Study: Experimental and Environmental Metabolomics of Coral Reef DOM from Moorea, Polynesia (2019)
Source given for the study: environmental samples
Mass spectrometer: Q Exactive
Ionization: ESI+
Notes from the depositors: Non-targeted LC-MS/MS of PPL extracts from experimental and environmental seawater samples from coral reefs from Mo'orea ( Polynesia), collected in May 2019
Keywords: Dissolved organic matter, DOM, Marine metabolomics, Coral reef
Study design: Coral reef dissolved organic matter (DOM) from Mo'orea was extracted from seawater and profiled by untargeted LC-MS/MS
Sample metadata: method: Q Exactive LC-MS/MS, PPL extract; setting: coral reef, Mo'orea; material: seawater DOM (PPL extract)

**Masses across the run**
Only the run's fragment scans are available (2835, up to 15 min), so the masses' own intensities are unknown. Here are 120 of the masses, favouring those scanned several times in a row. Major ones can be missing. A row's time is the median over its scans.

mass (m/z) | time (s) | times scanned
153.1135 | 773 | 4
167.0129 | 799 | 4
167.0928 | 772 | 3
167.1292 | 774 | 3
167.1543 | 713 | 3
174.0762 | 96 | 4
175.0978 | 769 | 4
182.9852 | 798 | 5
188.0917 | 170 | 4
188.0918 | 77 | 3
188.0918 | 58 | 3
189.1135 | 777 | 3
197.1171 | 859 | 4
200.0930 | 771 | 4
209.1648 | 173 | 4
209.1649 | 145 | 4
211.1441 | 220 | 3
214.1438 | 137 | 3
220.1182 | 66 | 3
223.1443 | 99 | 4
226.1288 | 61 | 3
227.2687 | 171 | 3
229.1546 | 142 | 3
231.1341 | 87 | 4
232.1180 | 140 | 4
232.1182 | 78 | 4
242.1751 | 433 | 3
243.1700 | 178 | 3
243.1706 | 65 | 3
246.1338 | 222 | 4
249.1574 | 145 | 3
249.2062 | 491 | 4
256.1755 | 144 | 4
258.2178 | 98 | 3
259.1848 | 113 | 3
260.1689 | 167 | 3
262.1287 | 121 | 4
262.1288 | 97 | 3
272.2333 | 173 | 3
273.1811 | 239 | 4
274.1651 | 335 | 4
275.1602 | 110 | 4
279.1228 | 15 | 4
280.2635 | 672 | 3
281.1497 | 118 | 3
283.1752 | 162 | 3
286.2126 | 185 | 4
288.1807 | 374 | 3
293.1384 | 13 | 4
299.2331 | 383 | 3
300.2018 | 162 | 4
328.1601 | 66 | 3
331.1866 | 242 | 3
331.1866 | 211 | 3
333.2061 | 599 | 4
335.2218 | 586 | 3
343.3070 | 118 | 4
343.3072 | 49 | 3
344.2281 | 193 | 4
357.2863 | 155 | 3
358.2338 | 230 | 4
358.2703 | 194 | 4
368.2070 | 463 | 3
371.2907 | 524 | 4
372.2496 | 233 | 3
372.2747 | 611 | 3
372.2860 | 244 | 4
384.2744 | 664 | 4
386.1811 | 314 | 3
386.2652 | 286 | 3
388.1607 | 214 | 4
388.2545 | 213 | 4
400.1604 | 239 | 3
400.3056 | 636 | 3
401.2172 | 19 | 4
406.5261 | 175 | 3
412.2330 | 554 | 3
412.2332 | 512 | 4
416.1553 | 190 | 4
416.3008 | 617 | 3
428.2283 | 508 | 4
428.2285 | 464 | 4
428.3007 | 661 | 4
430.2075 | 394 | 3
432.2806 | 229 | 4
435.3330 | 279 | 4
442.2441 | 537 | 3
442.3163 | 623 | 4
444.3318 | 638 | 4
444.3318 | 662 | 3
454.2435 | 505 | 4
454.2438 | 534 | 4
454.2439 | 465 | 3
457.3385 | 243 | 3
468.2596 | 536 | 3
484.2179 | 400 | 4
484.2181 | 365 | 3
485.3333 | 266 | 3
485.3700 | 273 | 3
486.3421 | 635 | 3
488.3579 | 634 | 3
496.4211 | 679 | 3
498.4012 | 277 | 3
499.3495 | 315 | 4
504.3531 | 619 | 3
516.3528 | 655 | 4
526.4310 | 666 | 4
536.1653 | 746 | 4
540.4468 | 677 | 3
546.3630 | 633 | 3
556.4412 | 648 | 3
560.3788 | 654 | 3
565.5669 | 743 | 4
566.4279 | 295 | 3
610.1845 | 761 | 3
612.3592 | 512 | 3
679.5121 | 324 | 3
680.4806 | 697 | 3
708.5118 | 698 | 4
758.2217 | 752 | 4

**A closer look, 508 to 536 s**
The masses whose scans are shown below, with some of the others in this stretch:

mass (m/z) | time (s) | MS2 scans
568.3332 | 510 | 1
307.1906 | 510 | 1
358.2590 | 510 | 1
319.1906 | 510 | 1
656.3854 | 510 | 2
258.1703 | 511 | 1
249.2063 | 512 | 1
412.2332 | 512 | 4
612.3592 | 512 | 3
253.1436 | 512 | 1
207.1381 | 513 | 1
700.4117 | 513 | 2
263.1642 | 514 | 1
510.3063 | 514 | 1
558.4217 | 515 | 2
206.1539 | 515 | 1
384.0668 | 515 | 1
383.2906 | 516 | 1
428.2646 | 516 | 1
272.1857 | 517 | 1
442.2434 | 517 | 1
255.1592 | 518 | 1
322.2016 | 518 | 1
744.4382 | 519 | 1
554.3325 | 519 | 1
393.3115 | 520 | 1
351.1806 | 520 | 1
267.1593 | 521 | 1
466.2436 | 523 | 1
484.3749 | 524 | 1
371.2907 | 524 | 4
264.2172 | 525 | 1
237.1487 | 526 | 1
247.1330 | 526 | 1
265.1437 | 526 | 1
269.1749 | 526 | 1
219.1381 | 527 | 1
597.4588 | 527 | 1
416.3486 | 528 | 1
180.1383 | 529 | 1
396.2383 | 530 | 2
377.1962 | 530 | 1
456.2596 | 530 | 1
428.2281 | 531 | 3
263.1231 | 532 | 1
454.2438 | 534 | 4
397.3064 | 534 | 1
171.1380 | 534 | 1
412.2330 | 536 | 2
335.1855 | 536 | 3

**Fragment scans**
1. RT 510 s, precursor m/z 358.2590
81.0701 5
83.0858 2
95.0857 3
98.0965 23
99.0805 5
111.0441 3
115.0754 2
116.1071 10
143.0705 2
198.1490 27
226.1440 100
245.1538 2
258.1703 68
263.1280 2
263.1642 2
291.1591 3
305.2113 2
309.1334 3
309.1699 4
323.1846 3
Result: Ion formula probably C19H36NO5+. Confidence 0.71.
Annotated peaks: 81.0701 C6H9+; 98.0965 C6H12N+; 99.0805 C6H11O+; 116.1071 C6H14NO+; 198.1490 C11H20NO2+ (loss of C8H16O3); 226.1440 C12H20NO3+ (loss of C7H16O2); 258.1703 C13H24NO4+ (loss of C6H12O)

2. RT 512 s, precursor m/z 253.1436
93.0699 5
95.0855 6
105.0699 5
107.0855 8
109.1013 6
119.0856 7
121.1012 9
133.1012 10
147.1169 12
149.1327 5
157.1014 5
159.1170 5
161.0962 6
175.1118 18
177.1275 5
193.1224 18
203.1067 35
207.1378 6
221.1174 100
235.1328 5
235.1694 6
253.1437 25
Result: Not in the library, but it fragments like Methyl jasmonate (CCC=CCC1C(=O)CCC1CC(=O)OC) offset by +27.9949 = +CO. Formula C14H20O4, [M+H]+. The link is tentative.
Annotated peaks: 93.0699 C7H9+ (loss of C7H12O4); 95.0855 C7H11+ (loss of C7H10O4); 105.0699 C8H9+ (loss of C6H12O4); 107.0855 C8H11+ (loss of C6H10O4); 109.1013 C8H13+ (loss of C6H8O4); 119.0856 C9H11+ (loss of C5H10O4); 121.1012 C9H13+ (loss of C5H8O4); 133.1012 C10H13+ (loss of C4H8O4); 147.1169 C11H15+ (loss of C3H6O4); 149.1327 C11H17+ (loss of C3H4O4); 161.0962 C11H13O+ (loss of C3H8O3); 175.1118 C12H15O+ (loss of C2H6O3); 177.1275 C12H17O+ (loss of C2H4O3); 193.1224 C12H17O2+ (loss of C2H4O2); 203.1067 C13H15O2+; 207.1378 C13H19O2+ (loss of CH2O2); 221.1174 C13H17O3+ (loss of CH4O); 235.1328 C14H19O3+ (loss of H2O); 253.1437 C14H21O4+ precursor

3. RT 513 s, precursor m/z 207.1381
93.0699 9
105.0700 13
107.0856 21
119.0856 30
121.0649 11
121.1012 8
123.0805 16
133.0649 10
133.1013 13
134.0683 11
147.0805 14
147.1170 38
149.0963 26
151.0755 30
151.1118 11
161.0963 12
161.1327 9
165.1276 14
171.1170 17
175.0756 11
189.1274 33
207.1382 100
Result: C13H19O2+; most likely C13H18O2 as [M+H]+. No structure assigned. Confidence 0.74.
Annotated peaks: 93.0699 C7H9+ (loss of C6H10O2); 105.0700 C8H9+ (loss of C5H10O2); 107.0856 C8H11+ (loss of C5H8O2); 119.0856 C9H11+ (loss of C4H8O2); 121.0649 C8H9O+ (loss of C5H10O); 121.1012 C9H13+ (loss of C4H6O2); 123.0805 C8H11O+ (loss of C5H8O); 133.0649 C9H9O+ (loss of C4H10O); 133.1013 C10H13+ (loss of C3H6O2); 147.0805 C10H11O+ (loss of C3H8O); 147.1170 C11H15+ (loss of C2H4O2); 149.0963 C10H13O+ (loss of C3H6O); 151.0755 C9H11O2+ (loss of C4H8); 151.1118 C10H15O+ (loss of C3H4O); 161.0963 C11H13O+ (loss of C2H6O); 161.1327 C12H17+ (loss of CH2O2); 165.1276 C11H17O+ (loss of C2H2O); 171.1170 C13H15+ (loss of 2 H2O); 189.1274 C13H17O+ (loss of H2O); 207.1382 C13H19O2+ precursor

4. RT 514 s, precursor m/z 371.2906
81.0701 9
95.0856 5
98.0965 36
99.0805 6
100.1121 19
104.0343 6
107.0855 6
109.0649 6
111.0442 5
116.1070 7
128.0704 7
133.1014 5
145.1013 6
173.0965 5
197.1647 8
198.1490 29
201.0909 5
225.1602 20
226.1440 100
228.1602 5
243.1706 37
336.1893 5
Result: Ion formula probably C20H39N2O4+. Confidence 0.82.
Annotated peaks: 81.0701 C6H9+; 95.0856 C7H11+; 98.0965 C6H12N+; 99.0805 C6H11O+; 100.1121 C6H14N+; 104.0343 C3H6NO3+; 107.0855 C8H11+; 109.0649 C7H9O+; 111.0442 C6H7O2+; 116.1070 C6H14NO+; 128.0704 C6H10NO2+; 133.1014 C10H13+; 145.1013 C11H13+; 173.0965 C12H13O+; 197.1647 C11H21N2O+ (loss of C9H18O3); 198.1490 C11H20NO2+ (loss of C9H19NO2); 201.0909 C13H13O2+; 225.1602 C12H21N2O2+ (loss of C8H18O2); 226.1440 C12H20NO3+ (loss of C8H19NO); 228.1602 C12H22NO3+ (loss of C8H17NO); 243.1706 C12H23N2O3+ (loss of C8H16O)

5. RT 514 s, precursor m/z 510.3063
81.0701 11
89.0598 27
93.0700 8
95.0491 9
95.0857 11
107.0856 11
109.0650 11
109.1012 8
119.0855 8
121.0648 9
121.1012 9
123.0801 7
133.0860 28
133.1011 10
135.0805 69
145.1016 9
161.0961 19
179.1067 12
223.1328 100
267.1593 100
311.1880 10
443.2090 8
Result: Tentatively CC(C)(c1ccc(OCCOCCOCCO)cc1)c1ccc(OCCOCCOCCO)cc1 or a related isomer (C27H40O8, [M+NH4]+). Confidence 0.51.
Annotated peaks: 81.0701 C6H9+; 93.0700 C7H9+; 95.0491 C6H7O+; 95.0857 C7H11+; 107.0856 C8H11+; 109.0650 C7H9O+; 109.1012 C8H13+; 119.0855 C9H11+; 121.0648 C8H9O+; 121.1012 C9H13+; 123.0801 C8H11O+; 133.1011 C10H13+; 135.0805 C9H11O+; 145.1016 C11H13+; 161.0961 C11H13O+; 179.1067 C11H15O2+; 223.1328 C13H19O3+; 267.1593 C15H23O4+
Possible structures for C27H40O8 [M+NH4]+ (probability): 35% CC(C)(c1ccc(OCCOCCOCCO)cc1)c1ccc(OCCOCCOCCO)cc1; 65% something else

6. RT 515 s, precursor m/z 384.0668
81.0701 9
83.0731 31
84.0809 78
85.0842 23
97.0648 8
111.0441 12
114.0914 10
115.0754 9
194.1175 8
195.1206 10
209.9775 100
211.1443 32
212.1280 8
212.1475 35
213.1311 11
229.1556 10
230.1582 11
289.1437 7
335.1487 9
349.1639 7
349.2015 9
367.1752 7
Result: Low-mass fragments fit 115.0754 C6H11O2+, 114.0914 C6H12NO+, 111.0441 C6H7O2+, 97.0648 C6H9O+, 84.0809 C5H10N+, 81.0701 C6H9+. Often a marker: 84.0809 (lysine or pipecolate immonium); isomers are possible. No confident formula. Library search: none.

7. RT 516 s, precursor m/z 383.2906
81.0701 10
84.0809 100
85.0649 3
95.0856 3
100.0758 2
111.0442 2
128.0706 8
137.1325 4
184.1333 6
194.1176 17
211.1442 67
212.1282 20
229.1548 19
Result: Ion formula probably C21H39N2O4+. Confidence 0.55.
Annotated peaks: 81.0701 C6H9+; 84.0809 C5H10N+; 128.0706 C6H10NO2+; 137.1325 C10H17+; 184.1333 C10H18NO2+ (loss of C11H21NO2); 194.1176 C11H16NO2+ (loss of C10H23NO2); 211.1442 C11H19N2O2+ (loss of C10H20O2); 212.1282 C11H18NO3+ (loss of C10H21NO); 229.1548 C11H21N2O3+ (loss of C10H18O)

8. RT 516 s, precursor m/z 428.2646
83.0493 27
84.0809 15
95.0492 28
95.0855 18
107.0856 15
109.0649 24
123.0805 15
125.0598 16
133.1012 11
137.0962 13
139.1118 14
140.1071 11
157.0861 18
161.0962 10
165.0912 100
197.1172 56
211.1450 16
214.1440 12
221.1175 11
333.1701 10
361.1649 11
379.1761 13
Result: C22H38NO7+; most likely C22H37NO7 as [M+H]+. No structure assigned. Confidence 0.87.
Annotated peaks: 83.0493 C5H7O+; 84.0809 C5H10N+; 95.0492 C6H7O+; 95.0855 C7H11+; 107.0856 C8H11+; 109.0649 C7H9O+; 123.0805 C8H11O+; 125.0598 C7H9O2+; 133.1012 C10H13+; 137.0962 C9H13O+; 139.1118 C9H15O+; 140.1071 C8H14NO+; 157.0861 C8H13O3+; 161.0962 C11H13O+; 165.0912 C10H13O2+; 197.1172 C11H17O3+; 214.1440 C11H20NO3+; 221.1175 C13H17O3+; 333.1701 C19H25O5+

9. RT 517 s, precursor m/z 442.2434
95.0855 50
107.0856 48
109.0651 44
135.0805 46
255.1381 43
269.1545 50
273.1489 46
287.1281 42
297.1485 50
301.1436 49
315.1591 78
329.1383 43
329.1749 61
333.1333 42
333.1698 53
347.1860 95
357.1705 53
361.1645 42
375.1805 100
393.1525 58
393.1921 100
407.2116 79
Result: C22H36NO8+; most likely C22H32O8 as [M+NH4]+. No structure assigned. Confidence 0.96.
Annotated peaks: 95.0855 C7H11+; 107.0856 C8H11+; 109.0651 C7H9O+; 135.0805 C9H11O+; 297.1485 C19H21O3+; 315.1591 C19H23O4+; 329.1383 C19H21O5+; 329.1749 C20H25O4+; 333.1698 C19H25O5+; 347.1860 C20H27O5+; 357.1705 C21H25O5+; 361.1645 C20H25O6+; 375.1805 C21H27O6+; 393.1921 C21H29O7+

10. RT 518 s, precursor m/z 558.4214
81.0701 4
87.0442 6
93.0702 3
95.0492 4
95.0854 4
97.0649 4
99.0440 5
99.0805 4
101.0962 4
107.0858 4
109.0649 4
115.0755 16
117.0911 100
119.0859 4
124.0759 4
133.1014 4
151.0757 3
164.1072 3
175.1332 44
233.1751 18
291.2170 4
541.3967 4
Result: [M+NH4]+ of C27H56O10; best candidate, uncertain: PPG (9), CC(O)COC(C)COC(C)COC(C)COC(C)COC(C)COC(C)COC(C)COC(C)CO. Confidence 0.64.
Annotated peaks: 87.0442 C4H7O2+; 99.0440 C5H7O2+; 99.0805 C6H11O+; 101.0962 C6H13O+; 115.0755 C6H11O2+; 117.0911 C6H13O2+; 175.1332 C9H19O3+; 233.1751 C12H25O4+
Possible structures for C27H56O10 [M+NH4]+ (probability): 64% PPG (9), CC(O)COC(C)COC(C)COC(C)COC(C)COC(C)COC(C)COC(C)COC(C)CO; 36% something else

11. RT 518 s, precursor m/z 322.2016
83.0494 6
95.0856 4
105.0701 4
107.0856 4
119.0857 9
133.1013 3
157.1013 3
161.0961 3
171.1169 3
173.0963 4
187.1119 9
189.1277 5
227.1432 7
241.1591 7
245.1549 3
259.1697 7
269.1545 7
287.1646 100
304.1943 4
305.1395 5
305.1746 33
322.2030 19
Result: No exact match. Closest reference: Psilostachyin B, C=C1C(=O)OC2C1CCC(C)=C1CCC(=O)OC12C ([M+NH4]+ 280.1543), shifted by +42.0470 (+C3H6). Ion C18H28NO4+, neutral C18H24O4. Treat the relationship as a lead only.
Annotated peaks: 105.0701 C8H9+; 107.0856 C8H11+; 119.0857 C9H11+; 133.1013 C10H13+ (loss of C8H15NO4); 157.1013 C12H13+ (loss of C6H15NO4); 161.0961 C11H13O+ (loss of C7H15NO3); 171.1169 C13H15+ (loss of C5H13NO4); 187.1119 C13H15O+ (loss of C5H13NO3); 189.1277 C13H17O+ (loss of C5H11NO3); 227.1432 C16H19O+; 241.1591 C17H21O+; 259.1697 C17H23O2+ (loss of CH5NO2); 269.1545 C18H21O2+ (loss of 2 H2O + NH3); 287.1646 C18H23O3+ (loss of H2O + NH3); 305.1746 C18H25O4+ (loss of NH3); 322.2030 C18H28NO4+ precursor

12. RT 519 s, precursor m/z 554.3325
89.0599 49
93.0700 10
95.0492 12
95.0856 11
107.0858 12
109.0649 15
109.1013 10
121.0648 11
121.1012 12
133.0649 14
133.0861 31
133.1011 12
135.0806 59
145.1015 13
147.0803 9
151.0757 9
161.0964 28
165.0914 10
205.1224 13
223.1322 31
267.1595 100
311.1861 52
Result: C29H48NO9+; most likely C29H44O9 as [M+NH4]+. No structure assigned. Confidence 0.91.
Annotated peaks: 89.0599 C4H9O2+; 93.0700 C7H9+; 95.0492 C6H7O+; 95.0856 C7H11+; 107.0858 C8H11+; 109.0649 C7H9O+; 109.1013 C8H13+; 121.0648 C8H9O+; 121.1012 C9H13+; 133.0649 C9H9O+; 133.0861 C6H13O3+; 133.1011 C10H13+; 135.0806 C9H11O+; 145.1015 C11H13+; 147.0803 C10H11O+; 151.0757 C9H11O2+; 161.0964 C11H13O+; 165.0914 C10H13O2+; 205.1224 C13H17O2+; 223.1322 C13H19O3+; 267.1595 C15H23O4+; 311.1861 C17H27O5+
Possible structures for C29H44O9 [M+NH4]+ (probability): 16% CC(C)(c1ccc(OCCOCCOCCO)cc1)c1ccc(OCCOCCOCCOCCO)cc1 (in silico); 6% CC(C)(c1ccc(OCCOCCOCCO)cc1)c1ccc(OCCOCCOCCO)c(CCO)c1; 78% something else

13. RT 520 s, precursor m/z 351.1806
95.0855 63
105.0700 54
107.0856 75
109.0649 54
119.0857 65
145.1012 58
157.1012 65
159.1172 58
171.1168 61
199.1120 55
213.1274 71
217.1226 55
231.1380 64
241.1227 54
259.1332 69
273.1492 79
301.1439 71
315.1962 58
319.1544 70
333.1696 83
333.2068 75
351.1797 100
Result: C19H27O6+; most likely C19H26O6 as [M+H]+. No structure assigned. Confidence 0.86.
Annotated peaks: 95.0855 C7H11+; 105.0700 C8H9+; 107.0856 C8H11+; 109.0649 C7H9O+; 119.0857 C9H11+; 145.1012 C11H13+; 157.1012 C12H13+ (loss of C7H14O6); 159.1172 C12H15+ (loss of C7H12O6); 171.1168 C13H15+ (loss of C6H12O6); 199.1120 C14H15O+ (loss of C5H12O5); 213.1274 C15H17O+ (loss of C4H10O5); 217.1226 C14H17O2+ (loss of C5H10O4); 231.1380 C15H19O2+ (loss of C4H8O4); 241.1227 C16H17O2+; 259.1332 C16H19O3+ (loss of C3H8O3); 273.1492 C17H21O3+ (loss of C2H6O3); 301.1439 C18H21O4+; 319.1544 C18H23O5+ (loss of CH4O); 333.1696 C19H25O5+ (loss of H2O); 351.1797 C19H27O6+ precursor

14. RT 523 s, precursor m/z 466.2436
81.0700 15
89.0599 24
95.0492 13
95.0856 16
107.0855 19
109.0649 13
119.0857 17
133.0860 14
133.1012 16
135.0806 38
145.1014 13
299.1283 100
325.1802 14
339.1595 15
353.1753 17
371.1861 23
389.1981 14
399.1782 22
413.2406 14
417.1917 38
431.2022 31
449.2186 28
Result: C24H36NO8+; most likely C24H32O8 as [M+NH4]+. No structure assigned. Confidence 0.95.
Annotated peaks: 81.0700 C6H9+; 89.0599 C4H9O2+; 95.0492 C6H7O+; 95.0856 C7H11+; 107.0855 C8H11+; 109.0649 C7H9O+; 119.0857 C9H11+; 133.0860 C6H13O3+; 133.1012 C10H13+; 135.0806 C9H11O+; 145.1014 C11H13+; 325.1802 C21H25O3+; 339.1595 C21H23O4+; 353.1753 C22H25O4+; 371.1861 C22H27O5+; 413.2406 C21H35NO7+•; 417.1917 C23H29O7+; 449.2186 C24H33O8+ (loss of NH3)

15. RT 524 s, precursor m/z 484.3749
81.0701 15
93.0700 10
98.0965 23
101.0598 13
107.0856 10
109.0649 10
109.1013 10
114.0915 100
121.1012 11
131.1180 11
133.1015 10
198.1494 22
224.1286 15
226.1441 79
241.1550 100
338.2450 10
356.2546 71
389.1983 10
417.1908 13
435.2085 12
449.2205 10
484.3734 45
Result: Low-mass fragments fit 133.1015 C10H13+, 131.1180 C6H15N2O+, 121.1012 C9H13+, 114.0915 C6H12NO+, 109.1013 C8H13+, 109.0649 C7H9O+, 107.0856 C8H11+, 101.0598 C5H9O2+, 98.0965 C6H12N+, 93.0700 C7H9+, 81.0701 C6H9+. Tentative formulas, best first: C26H50N3O5+ 0.45. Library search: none.

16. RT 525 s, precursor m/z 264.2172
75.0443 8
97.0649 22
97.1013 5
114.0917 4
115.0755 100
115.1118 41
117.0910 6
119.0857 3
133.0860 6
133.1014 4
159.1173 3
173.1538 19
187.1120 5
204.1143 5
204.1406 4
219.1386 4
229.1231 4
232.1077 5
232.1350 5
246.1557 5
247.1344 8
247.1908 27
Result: C13H30NO4+; most likely C13H26O4 as [M+NH4]+. No structure assigned. Confidence 0.96.
Annotated peaks: 75.0443 C3H7O2+ (loss of C10H23NO2); 97.0649 C6H9O+; 97.1013 C7H13+; 115.0755 C6H11O2+; 115.1118 C7H15O+ (loss of C6H15NO3); 117.0910 C6H13O2+ (loss of C7H17NO2); 133.0860 C6H13O3+ (loss of C7H17NO); 173.1538 C10H21O2+ (loss of C3H9NO2); 247.1908 C13H27O4+ (loss of NH3)

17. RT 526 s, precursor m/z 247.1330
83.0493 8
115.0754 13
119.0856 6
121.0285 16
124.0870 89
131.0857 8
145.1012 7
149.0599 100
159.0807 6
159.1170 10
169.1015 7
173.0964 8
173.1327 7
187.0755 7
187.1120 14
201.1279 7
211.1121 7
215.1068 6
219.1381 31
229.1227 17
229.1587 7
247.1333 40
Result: Composition C15H19O3+; not identified further. Confidence 1.00.
Annotated peaks: 83.0493 C5H7O+ (loss of C10H12O2); 115.0754 C6H11O2+ (loss of C9H8O); 119.0856 C9H11+ (loss of C6H8O3); 121.0285 C7H5O2+ (loss of C8H14O); 131.0857 C10H11+ (loss of C5H8O3); 145.1012 C11H13+ (loss of C4H6O3); 149.0599 C9H9O2+ (loss of C6H10O); 159.0807 C11H11O+ (loss of C4H8O2); 159.1170 C12H15+ (loss of C3H4O3); 169.1015 C13H13+ (loss of C2H6O3); 173.0964 C12H13O+ (loss of C3H6O2); 173.1327 C13H17+ (loss of C2H2O3); 187.0755 C12H11O2+ (loss of C3H8O); 187.1120 C13H15O+ (loss of C2H4O2); 201.1279 C14H17O+ (loss of CH2O2); 211.1121 C15H15O+ (loss of 2 H2O); 215.1068 C14H15O2+ (loss of CH4O); 219.1381 C14H19O2+ (loss of CO); 229.1227 C15H17O2+ (loss of H2O); 247.1333 C15H19O3+ precursor

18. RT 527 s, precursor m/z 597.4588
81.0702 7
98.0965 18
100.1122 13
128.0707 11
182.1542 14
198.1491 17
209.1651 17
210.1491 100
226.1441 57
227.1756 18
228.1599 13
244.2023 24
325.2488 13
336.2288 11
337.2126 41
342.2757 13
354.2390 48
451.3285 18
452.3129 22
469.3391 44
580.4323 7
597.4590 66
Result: C32H61N4O6+; most likely C32H60N4O6 as [M+H]+. No structure assigned. Confidence 0.72.
Annotated peaks: 81.0702 C6H9+; 98.0965 C6H12N+; 100.1122 C6H14N+; 128.0707 C6H10NO2+; 182.1542 C11H20NO+; 198.1491 C11H20NO2+; 209.1651 C12H21N2O+; 210.1491 C12H20NO2+; 226.1441 C12H20NO3+; 227.1756 C12H23N2O2+; 228.1599 C12H22NO3+; 244.2023 C12H26N3O2+; 325.2488 C18H33N2O3+; 336.2288 C18H30N3O3+; 337.2126 C18H29N2O4+; 342.2757 C18H36N3O3+; 354.2390 C18H32N3O4+; 451.3285 C24H43N4O4+ (loss of C8H18O2); 452.3129 C24H42N3O5+ (loss of C8H19NO); 469.3391 C24H45N4O5+ (loss of C8H16O); 580.4323 C32H58N3O6+ (loss of NH3); 597.4590 C32H61N4O6+ precursor

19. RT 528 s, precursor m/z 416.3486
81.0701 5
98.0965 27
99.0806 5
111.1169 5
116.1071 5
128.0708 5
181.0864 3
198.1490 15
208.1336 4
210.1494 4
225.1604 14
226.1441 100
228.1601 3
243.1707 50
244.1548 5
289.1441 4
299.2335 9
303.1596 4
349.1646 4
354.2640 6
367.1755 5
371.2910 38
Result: Losses from the precursor: C2H7N to 371.2910. Tentative formulas, best first: C22H46N3O4+ 0.58. Assuming C22H46N3O4+: fragment formulas: 371.2910 C20H39N2O4+, 299.2335 C16H31N2O3+, 244.1548 C12H22NO4+, 243.1707 C12H23N2O3+, 226.1441 C12H20NO3+, 225.1604 C12H21N2O2+, 208.1336 C12H18NO2+, 198.1490 C11H20NO2+, 128.0708 C6H10NO2+, 116.1071 C6H14NO+, 111.1169 C8H15+, 99.0806 C6H11O+, 98.0965 C6H12N+, 81.0701 C6H9+. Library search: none.

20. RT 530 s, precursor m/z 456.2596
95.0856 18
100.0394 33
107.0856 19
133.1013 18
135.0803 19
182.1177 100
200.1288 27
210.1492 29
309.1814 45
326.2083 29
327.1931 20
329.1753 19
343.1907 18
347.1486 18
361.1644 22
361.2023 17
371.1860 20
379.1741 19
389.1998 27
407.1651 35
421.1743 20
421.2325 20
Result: Composition C23H38NO8+; not identified further. This scan alone may not settle the call. Confidence 0.94.
Annotated peaks: 95.0856 C7H11+; 107.0856 C8H11+; 133.1013 C10H13+; 135.0803 C9H11O+; 182.1177 C10H16NO2+; 200.1288 C10H18NO3+; 210.1492 C12H20NO2+; 326.2083 C18H30O5+•; 329.1753 C20H25O4+; 343.1907 C21H27O4+; 361.1644 C20H25O6+; 361.2023 C21H29O5+; 371.1860 C22H27O5+; 379.1741 C20H27O7+

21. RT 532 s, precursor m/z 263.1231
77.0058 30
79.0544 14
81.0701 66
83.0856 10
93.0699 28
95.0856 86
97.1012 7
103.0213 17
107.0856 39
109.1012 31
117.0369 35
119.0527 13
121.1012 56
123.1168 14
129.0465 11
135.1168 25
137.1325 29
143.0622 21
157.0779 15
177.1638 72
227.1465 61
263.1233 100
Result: Ion formula probably C13H24ClOS+. Confidence 0.53.
Annotated peaks: 77.0058 C2H5OS+ (loss of C11H19Cl); 79.0544 C6H7+; 81.0701 C6H9+ (loss of C7H15ClOS); 83.0856 C6H11+ (loss of C7H13ClOS); 93.0699 C7H9+; 95.0856 C7H11+ (loss of C6H13ClOS); 97.1012 C7H13+ (loss of C6H11ClOS); 103.0213 C4H7OS+ (loss of C9H17Cl); 107.0856 C8H11+; 109.1012 C8H13+ (loss of C5H11ClOS); 117.0369 C5H9OS+ (loss of C8H15Cl); 119.0527 C5H11OS+ (loss of C8H13Cl); 121.1012 C9H13+; 123.1168 C9H15+ (loss of C4H9ClOS); 129.0465 C7H10Cl+ (loss of C6H14OS); 135.1168 C10H15+; 137.1325 C10H17+ (loss of C3H7ClOS); 143.0622 C8H12Cl+ (loss of C5H12OS); 157.0779 C9H14Cl+ (loss of C4H10OS); 177.1638 C13H21+; 227.1465 C13H23OS+ (loss of HCl); 263.1233 C13H24ClOS+ precursor

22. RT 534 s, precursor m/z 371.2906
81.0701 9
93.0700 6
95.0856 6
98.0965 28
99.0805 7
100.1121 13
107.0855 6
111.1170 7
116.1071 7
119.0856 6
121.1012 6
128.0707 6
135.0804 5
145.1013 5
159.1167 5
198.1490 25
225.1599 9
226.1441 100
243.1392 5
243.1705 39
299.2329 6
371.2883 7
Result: Ion formula probably C20H39N2O4+. Confidence 0.82.
Annotated peaks: 81.0701 C6H9+; 93.0700 C7H9+; 95.0856 C7H11+; 98.0965 C6H12N+; 99.0805 C6H11O+; 100.1121 C6H14N+; 107.0855 C8H11+; 111.1170 C8H15+; 116.1071 C6H14NO+; 119.0856 C9H11+; 121.1012 C9H13+; 128.0707 C6H10NO2+; 135.0804 C9H11O+; 145.1013 C11H13+; 159.1167 C12H15+; 198.1490 C11H20NO2+ (loss of C9H19NO2); 225.1599 C12H21N2O2+ (loss of C8H18O2); 226.1441 C12H20NO3+ (loss of C8H19NO); 243.1705 C12H23N2O3+ (loss of C8H16O); 299.2329 C16H31N2O3+ (loss of C4H8O); 371.2883 C20H39N2O4+ precursor

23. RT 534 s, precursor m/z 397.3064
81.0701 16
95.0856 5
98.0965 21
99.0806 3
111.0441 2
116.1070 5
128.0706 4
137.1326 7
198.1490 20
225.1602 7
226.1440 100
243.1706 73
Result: C22H41N2O4+; most likely C22H40N2O4 as [M+H]+. No structure assigned. Confidence 0.87.
Annotated peaks: 81.0701 C6H9+; 95.0856 C7H11+; 98.0965 C6H12N+; 116.1070 C6H14NO+; 128.0706 C6H10NO2+; 137.1326 C10H17+; 198.1490 C11H20NO2+ (loss of C11H21NO2); 225.1602 C12H21N2O2+ (loss of C10H20O2); 226.1440 C12H20NO3+ (loss of C10H21NO); 243.1706 C12H23N2O3+ (loss of C10H18O)

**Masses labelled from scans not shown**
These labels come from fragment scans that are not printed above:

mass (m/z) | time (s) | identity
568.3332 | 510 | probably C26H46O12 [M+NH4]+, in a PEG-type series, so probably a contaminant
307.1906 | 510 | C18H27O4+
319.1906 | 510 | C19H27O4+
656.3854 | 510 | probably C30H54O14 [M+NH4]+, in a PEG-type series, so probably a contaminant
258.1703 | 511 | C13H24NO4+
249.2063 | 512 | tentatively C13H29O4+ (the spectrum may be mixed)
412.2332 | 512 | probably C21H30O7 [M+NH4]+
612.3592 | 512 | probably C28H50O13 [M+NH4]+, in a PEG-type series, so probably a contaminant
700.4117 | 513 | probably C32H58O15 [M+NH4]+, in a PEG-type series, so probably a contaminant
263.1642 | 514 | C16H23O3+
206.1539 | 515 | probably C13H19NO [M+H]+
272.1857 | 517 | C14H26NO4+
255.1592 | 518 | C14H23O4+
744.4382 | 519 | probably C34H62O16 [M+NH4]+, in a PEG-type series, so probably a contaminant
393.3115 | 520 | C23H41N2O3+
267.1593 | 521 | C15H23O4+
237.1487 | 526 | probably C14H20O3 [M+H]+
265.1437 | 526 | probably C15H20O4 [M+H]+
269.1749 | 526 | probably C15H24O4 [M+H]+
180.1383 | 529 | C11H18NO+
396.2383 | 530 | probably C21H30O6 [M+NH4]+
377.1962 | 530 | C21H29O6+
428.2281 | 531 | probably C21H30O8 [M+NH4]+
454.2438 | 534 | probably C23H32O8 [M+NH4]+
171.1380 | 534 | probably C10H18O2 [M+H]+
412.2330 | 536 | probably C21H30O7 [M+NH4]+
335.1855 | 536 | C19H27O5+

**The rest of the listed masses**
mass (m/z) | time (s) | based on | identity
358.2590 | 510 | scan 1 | tentatively C19H36NO5+
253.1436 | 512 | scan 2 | probably C14H20O4 [M+H]+
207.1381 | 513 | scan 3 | probably C13H18O2 [M+H]+
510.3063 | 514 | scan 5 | tentatively CC(C)(c1ccc(OCCOCCOCCO)cc1)c1ccc(OCCOCCOCCO)cc1 or an isomer, C27H40O8 [M+NH4]+, usually a lab contaminant
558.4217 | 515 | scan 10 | tentatively PPG (9), C27H56O10 [M+NH4]+, usually a lab contaminant
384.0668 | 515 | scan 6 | unknown
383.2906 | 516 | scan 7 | tentatively C21H39N2O4+
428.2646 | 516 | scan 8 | probably C22H37NO7 [M+H]+
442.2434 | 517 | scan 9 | probably C22H32O8 [M+NH4]+
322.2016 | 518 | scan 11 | probably C18H24O4 [M+NH4]+
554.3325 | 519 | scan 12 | probably C29H44O9 [M+NH4]+
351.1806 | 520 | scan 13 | probably C19H26O6 [M+H]+
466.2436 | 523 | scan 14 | probably C24H32O8 [M+NH4]+
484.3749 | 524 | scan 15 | unknown
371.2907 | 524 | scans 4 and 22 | tentatively C20H39N2O4+
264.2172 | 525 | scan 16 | probably C13H26O4 [M+NH4]+
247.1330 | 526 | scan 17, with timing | probably [M+H-H2O]+ of the molecule that gives 265.1437 (C15H20O4)
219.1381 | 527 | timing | probably [M+H-H2O]+ of the molecule that gives 237.1487 (C14H20O3)
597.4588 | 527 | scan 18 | probably C32H60N4O6 [M+H]+
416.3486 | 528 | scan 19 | unknown
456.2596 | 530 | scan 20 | probably C23H38NO8+
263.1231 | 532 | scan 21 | tentatively C13H24ClOS+
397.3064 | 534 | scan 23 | probably C22H40N2O4 [M+H]+

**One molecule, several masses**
- At 526 s, 2 masses probably come from one molecule, C14H20O3: 237.1487 [M+H]+ and 219.1381 [M+H-H2O]+.
- At 526 s, 2 masses probably come from one molecule, C15H20O4: 265.1437 [M+H]+ and 247.1330 [M+H-H2O]+.